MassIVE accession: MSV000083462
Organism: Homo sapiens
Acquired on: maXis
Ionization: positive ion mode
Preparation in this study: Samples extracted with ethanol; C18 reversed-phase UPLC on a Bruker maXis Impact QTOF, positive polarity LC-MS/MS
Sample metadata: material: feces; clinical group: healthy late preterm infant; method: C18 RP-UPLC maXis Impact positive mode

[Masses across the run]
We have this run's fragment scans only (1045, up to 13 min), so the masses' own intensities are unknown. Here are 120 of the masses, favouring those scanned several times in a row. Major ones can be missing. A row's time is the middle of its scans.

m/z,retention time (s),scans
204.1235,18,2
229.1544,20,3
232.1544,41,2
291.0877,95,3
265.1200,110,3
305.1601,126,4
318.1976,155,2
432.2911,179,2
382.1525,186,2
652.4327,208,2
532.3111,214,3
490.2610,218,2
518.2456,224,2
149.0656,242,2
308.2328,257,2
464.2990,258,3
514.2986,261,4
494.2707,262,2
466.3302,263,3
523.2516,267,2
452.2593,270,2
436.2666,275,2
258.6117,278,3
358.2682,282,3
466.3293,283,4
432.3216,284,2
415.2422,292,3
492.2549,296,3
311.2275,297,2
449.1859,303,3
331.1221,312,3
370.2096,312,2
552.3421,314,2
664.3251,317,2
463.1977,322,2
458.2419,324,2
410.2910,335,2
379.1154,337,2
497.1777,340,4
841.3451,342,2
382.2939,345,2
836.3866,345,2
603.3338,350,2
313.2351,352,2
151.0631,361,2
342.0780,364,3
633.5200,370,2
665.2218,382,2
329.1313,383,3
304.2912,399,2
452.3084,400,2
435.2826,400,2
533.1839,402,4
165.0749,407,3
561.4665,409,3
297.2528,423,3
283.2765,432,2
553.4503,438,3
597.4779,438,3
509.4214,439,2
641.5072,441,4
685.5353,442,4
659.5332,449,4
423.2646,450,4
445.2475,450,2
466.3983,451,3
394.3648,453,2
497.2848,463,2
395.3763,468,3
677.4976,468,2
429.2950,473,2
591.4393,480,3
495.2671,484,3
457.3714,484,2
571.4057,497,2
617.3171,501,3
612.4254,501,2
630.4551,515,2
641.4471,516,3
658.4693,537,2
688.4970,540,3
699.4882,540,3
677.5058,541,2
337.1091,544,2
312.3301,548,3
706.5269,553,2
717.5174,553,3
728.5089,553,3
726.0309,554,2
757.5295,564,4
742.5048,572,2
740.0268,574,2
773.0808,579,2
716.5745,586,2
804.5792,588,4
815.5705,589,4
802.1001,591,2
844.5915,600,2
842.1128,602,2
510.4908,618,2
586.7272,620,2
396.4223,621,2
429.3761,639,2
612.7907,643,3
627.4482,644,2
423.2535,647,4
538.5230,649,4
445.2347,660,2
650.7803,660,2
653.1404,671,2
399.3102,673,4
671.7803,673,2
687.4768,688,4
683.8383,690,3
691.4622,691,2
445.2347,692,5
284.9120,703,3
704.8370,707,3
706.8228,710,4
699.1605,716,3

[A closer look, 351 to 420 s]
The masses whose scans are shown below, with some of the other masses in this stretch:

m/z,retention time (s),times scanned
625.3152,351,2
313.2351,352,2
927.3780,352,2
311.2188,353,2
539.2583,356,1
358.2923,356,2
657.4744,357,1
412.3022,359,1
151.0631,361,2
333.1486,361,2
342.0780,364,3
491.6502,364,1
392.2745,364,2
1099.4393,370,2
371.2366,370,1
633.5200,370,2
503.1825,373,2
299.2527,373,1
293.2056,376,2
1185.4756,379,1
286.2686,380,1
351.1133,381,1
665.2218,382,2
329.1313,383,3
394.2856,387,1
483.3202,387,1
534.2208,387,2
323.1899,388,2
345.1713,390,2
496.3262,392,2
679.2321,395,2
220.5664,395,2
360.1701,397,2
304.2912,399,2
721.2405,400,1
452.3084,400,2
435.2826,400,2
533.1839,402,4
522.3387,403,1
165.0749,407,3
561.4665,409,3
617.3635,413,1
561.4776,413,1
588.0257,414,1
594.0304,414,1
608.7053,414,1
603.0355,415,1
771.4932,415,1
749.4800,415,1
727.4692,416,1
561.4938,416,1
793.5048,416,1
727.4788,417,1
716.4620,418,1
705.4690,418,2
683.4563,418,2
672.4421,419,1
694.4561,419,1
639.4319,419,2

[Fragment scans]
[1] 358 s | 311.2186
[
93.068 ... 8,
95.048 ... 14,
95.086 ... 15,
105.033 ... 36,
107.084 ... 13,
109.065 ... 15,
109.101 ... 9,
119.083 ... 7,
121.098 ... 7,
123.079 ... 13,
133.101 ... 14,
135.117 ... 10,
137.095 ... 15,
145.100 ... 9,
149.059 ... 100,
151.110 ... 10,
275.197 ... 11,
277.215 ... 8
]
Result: The ion is C18H31O4+. This scan alone may not settle the call. (p = 0.97).
Assigned peaks: 93.068 C7H9+; 95.048 C6H7O+; 95.086 C7H11+; 105.033 C7H5O+; 109.065 C7H9O+; 109.101 C8H13+; 123.079 C8H11O+; 133.101 C10H13+; 135.117 C10H15+; 149.059 C9H9O2+

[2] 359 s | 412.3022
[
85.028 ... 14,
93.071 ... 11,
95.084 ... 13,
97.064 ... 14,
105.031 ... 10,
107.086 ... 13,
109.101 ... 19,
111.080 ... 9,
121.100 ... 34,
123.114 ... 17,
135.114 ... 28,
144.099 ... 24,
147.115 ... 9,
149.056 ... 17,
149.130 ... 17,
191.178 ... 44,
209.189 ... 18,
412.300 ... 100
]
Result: Small ions: 93.071 C7H9+. No formula scored well. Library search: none.

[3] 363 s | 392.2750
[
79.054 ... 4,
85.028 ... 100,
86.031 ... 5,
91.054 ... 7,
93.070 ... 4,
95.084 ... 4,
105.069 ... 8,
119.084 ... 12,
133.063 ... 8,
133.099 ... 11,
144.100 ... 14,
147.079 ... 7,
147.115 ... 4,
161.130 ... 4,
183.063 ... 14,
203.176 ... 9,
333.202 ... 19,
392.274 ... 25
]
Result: Ion formula probably C21H39NNaO4+. Another ion of the same compound would help confirm this. (p = 0.89).
Assigned peaks: 133.063 C7H10NaO+; 147.079 C8H12NaO+; 183.063 C7H12NaO4+; 333.202 C18H30NaO4+ (loss of C3H9N); 392.274 precursor

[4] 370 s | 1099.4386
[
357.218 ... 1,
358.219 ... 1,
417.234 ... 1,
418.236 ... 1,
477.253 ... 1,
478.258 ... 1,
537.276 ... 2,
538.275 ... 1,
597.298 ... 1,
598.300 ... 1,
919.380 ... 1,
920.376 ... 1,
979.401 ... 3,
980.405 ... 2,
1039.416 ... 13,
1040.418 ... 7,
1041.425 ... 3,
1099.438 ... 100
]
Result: Neutral losses: C2H4O2 to 1039.416, C6H12O6 to 919.380. No formula scored well. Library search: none.

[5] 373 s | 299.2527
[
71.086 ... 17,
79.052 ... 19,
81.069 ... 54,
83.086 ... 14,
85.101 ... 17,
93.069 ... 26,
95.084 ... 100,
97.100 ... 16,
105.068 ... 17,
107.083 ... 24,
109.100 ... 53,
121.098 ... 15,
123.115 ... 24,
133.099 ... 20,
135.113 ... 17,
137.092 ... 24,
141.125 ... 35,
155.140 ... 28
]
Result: Small ions: 97.100 C7H13+, 85.101 C6H13+, 83.086 C6H11+, 71.086 C5H11+. No formula scored well. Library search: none.

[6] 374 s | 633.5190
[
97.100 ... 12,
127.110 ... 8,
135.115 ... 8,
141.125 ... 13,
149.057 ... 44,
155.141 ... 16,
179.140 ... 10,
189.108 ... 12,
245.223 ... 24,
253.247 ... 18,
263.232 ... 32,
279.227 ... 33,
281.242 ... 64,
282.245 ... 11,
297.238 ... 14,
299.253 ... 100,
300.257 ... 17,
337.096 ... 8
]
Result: No formula scored well. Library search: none.

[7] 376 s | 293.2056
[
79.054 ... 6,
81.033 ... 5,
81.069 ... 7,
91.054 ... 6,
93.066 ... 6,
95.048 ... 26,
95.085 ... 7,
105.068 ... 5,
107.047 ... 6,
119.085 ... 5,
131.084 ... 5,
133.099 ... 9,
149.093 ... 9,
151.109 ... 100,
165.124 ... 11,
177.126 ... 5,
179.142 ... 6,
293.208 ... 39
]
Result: Formula candidates: C13H29N2O5+, score 0.45. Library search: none.

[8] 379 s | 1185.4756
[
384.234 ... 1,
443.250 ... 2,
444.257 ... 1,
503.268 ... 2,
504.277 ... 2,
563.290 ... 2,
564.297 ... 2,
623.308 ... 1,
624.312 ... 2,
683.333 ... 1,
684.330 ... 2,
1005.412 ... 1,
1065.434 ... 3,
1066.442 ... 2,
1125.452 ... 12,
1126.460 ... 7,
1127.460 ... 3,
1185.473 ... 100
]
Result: Neutral losses: C2H4O2 to 1125.452, C6H12O6 to 1005.412. No formula scored well. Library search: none.

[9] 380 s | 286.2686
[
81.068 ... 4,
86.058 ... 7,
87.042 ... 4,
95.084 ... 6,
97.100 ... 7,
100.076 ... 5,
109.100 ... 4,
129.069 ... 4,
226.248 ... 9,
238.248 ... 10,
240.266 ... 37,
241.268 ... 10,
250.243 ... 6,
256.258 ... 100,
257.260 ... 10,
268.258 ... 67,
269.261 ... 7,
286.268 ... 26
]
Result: Neutral losses: H2O to 268.258, CH2O to 256.258, CH2O2 to 240.266. No formula scored well. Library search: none.

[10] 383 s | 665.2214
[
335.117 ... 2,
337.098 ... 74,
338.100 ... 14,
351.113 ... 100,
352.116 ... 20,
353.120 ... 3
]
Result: Formula candidates: C35H37O13+, score 0.12. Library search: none.

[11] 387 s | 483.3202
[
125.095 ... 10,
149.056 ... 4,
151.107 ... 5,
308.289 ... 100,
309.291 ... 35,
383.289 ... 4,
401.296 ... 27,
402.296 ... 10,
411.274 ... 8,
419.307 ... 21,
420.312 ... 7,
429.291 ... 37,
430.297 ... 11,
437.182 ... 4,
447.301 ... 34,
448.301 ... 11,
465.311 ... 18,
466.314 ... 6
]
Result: Neutral losses: H2O to 465.311, 2 H2O to 447.301, 3 H2O to 429.291, CH2O2 + H2O to 419.307. No formula scored well. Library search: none.

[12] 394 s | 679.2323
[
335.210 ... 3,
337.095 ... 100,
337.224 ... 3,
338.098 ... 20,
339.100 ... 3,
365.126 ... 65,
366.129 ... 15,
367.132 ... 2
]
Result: Formula candidates: C43H35O8+, score 0.13. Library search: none.

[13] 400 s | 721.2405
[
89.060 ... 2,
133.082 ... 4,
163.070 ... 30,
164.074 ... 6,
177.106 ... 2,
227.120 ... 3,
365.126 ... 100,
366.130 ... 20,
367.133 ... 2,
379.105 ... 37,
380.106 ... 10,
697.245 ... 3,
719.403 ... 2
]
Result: Ion formula probably C32H42NaO17+. This scan alone may not settle the call. (p = 0.64)

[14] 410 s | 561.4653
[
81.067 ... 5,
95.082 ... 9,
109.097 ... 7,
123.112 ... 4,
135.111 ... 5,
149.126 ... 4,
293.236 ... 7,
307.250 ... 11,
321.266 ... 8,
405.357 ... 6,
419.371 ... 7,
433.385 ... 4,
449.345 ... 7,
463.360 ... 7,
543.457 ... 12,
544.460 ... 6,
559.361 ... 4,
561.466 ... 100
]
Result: Neutral losses: H2O to 543.457. No formula scored well. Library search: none.

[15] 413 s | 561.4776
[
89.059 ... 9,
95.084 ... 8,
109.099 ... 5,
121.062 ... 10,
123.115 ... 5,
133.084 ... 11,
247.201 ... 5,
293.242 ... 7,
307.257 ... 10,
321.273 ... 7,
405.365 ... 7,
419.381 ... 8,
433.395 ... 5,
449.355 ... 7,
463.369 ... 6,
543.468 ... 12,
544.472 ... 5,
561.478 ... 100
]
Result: Neutral losses: H2O to 543.468. Small ions: 89.059 C4H9O2+. No formula scored well. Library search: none.

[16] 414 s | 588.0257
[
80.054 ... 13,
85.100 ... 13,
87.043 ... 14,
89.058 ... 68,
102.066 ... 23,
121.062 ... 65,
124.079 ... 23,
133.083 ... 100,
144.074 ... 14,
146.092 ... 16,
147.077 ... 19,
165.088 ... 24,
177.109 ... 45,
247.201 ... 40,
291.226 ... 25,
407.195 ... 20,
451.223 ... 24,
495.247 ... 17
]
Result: Small ions: 89.058 C4H9O2+, 87.043 C4H7O2+, 85.100 C6H13+. No formula scored well. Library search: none.

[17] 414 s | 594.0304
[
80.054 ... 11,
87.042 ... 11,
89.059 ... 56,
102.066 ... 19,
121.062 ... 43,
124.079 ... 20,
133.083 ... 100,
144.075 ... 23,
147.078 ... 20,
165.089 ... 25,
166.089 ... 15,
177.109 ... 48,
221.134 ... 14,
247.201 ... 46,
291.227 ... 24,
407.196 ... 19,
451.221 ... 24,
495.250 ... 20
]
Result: Small ions: 89.059 C4H9O2+. No formula scored well. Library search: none.

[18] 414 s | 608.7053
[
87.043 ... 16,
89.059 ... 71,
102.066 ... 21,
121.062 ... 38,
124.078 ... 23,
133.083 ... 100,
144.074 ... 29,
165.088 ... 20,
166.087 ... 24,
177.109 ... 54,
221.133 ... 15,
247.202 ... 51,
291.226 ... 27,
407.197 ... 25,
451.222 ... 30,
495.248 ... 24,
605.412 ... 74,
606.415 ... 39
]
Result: Small ions: 89.059 C4H9O2+, 87.043 C4H7O2+. No formula scored well. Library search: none.

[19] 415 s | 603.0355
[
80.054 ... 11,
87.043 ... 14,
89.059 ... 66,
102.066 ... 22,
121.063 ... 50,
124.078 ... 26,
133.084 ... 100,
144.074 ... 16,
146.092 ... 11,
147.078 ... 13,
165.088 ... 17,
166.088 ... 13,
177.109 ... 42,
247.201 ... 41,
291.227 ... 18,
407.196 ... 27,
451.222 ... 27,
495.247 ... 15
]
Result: Small ions: 89.059 C4H9O2+, 87.043 C4H7O2+. No formula scored well. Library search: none.

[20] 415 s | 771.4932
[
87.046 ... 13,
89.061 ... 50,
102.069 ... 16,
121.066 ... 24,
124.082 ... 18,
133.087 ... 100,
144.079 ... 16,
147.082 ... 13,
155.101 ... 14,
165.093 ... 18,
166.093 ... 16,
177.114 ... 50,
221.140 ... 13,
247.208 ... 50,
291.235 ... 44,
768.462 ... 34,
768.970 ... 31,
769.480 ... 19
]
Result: Small ions: 89.061 C4H9O2+, 87.046 C4H7O2+. No formula scored well. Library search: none.

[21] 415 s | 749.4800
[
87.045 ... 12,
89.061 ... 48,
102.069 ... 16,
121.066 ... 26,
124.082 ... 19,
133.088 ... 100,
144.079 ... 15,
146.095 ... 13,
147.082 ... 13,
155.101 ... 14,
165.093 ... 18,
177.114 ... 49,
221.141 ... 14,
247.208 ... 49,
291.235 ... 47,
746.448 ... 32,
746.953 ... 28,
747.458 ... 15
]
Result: Small ions: 89.061 C4H9O2+, 87.045 C4H7O2+. No formula scored well. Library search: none.

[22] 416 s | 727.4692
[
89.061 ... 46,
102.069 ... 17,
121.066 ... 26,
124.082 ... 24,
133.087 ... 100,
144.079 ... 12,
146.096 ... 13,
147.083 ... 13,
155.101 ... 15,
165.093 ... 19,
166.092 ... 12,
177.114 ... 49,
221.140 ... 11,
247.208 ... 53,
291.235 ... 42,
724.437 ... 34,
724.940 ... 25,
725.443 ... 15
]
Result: Small ions: 89.061 C4H9O2+. No formula scored well. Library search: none.

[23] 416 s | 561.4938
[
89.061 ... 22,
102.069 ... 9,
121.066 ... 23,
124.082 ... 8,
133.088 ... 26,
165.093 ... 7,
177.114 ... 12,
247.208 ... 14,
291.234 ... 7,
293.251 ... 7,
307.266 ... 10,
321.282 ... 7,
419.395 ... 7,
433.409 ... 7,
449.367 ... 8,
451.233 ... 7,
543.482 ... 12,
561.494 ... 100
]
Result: The ion is C36H65O4+. This scan alone may not settle the call. (p = 0.97).
Assigned peaks: 121.066 C8H9O+; 165.093 C10H13O2+; 247.208 C17H27O+; 291.234 C19H31O2+; 293.251 C19H33O2+; 307.266 C20H35O2+; 321.282 C21H37O2+; 419.395 C28H51O2+; 433.409 C29H53O2+; 449.367 C28H49O4+; 543.482 C36H63O3+ (loss of H2O); 561.494 precursor

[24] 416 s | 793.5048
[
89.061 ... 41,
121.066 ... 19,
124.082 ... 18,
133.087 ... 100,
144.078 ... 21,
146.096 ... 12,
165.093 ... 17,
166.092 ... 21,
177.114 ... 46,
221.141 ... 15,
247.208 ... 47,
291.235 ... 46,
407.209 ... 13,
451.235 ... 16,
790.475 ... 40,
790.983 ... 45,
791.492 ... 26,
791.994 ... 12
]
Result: Small ions: 89.061 C4H9O2+. No formula scored well. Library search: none.

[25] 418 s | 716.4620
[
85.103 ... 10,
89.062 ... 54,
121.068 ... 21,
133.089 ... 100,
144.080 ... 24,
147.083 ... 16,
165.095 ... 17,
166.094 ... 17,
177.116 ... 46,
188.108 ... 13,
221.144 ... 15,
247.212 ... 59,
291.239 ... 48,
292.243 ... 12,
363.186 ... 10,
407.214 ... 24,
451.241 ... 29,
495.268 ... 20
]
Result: Small ions: 85.103 C6H13+. No formula scored well. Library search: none.

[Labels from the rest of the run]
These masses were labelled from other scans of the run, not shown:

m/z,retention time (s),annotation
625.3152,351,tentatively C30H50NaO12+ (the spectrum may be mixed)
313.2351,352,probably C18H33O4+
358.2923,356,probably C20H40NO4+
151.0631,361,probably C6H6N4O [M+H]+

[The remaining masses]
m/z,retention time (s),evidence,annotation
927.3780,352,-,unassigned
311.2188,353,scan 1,probably C18H31O4+
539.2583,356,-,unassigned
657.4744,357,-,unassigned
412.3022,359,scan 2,unassigned
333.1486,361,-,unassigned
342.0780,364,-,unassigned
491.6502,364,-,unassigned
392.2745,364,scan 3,tentatively C21H39NNaO4+
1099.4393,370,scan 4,unassigned
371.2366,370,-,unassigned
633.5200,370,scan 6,unassigned
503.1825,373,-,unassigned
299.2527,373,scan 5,unassigned
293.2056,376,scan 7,unassigned
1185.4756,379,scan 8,unassigned
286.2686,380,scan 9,unassigned
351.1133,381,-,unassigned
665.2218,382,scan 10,unassigned
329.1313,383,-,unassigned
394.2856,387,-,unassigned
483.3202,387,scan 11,unassigned
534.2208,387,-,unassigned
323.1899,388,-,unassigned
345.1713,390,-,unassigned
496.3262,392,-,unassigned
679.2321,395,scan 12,unassigned
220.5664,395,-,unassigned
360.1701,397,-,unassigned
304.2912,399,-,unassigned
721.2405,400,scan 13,tentatively C32H42NaO17+
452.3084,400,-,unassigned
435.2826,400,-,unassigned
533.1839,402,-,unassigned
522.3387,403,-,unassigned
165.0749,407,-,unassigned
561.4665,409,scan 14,unassigned
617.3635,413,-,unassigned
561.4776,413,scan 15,unassigned
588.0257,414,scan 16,unassigned
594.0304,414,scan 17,unassigned
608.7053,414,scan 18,unassigned
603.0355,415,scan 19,unassigned
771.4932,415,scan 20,unassigned
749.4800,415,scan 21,unassigned
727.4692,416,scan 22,unassigned
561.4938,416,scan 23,probably C36H65O4+
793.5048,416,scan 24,unassigned
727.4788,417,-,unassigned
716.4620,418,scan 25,unassigned
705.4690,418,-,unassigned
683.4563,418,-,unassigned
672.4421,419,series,"likely an ethoxylated polymer, one of a series 44.026 Da apart in neutral mass"
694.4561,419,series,"likely an ethoxylated polymer, one of a series 44.026 Da apart in neutral mass"
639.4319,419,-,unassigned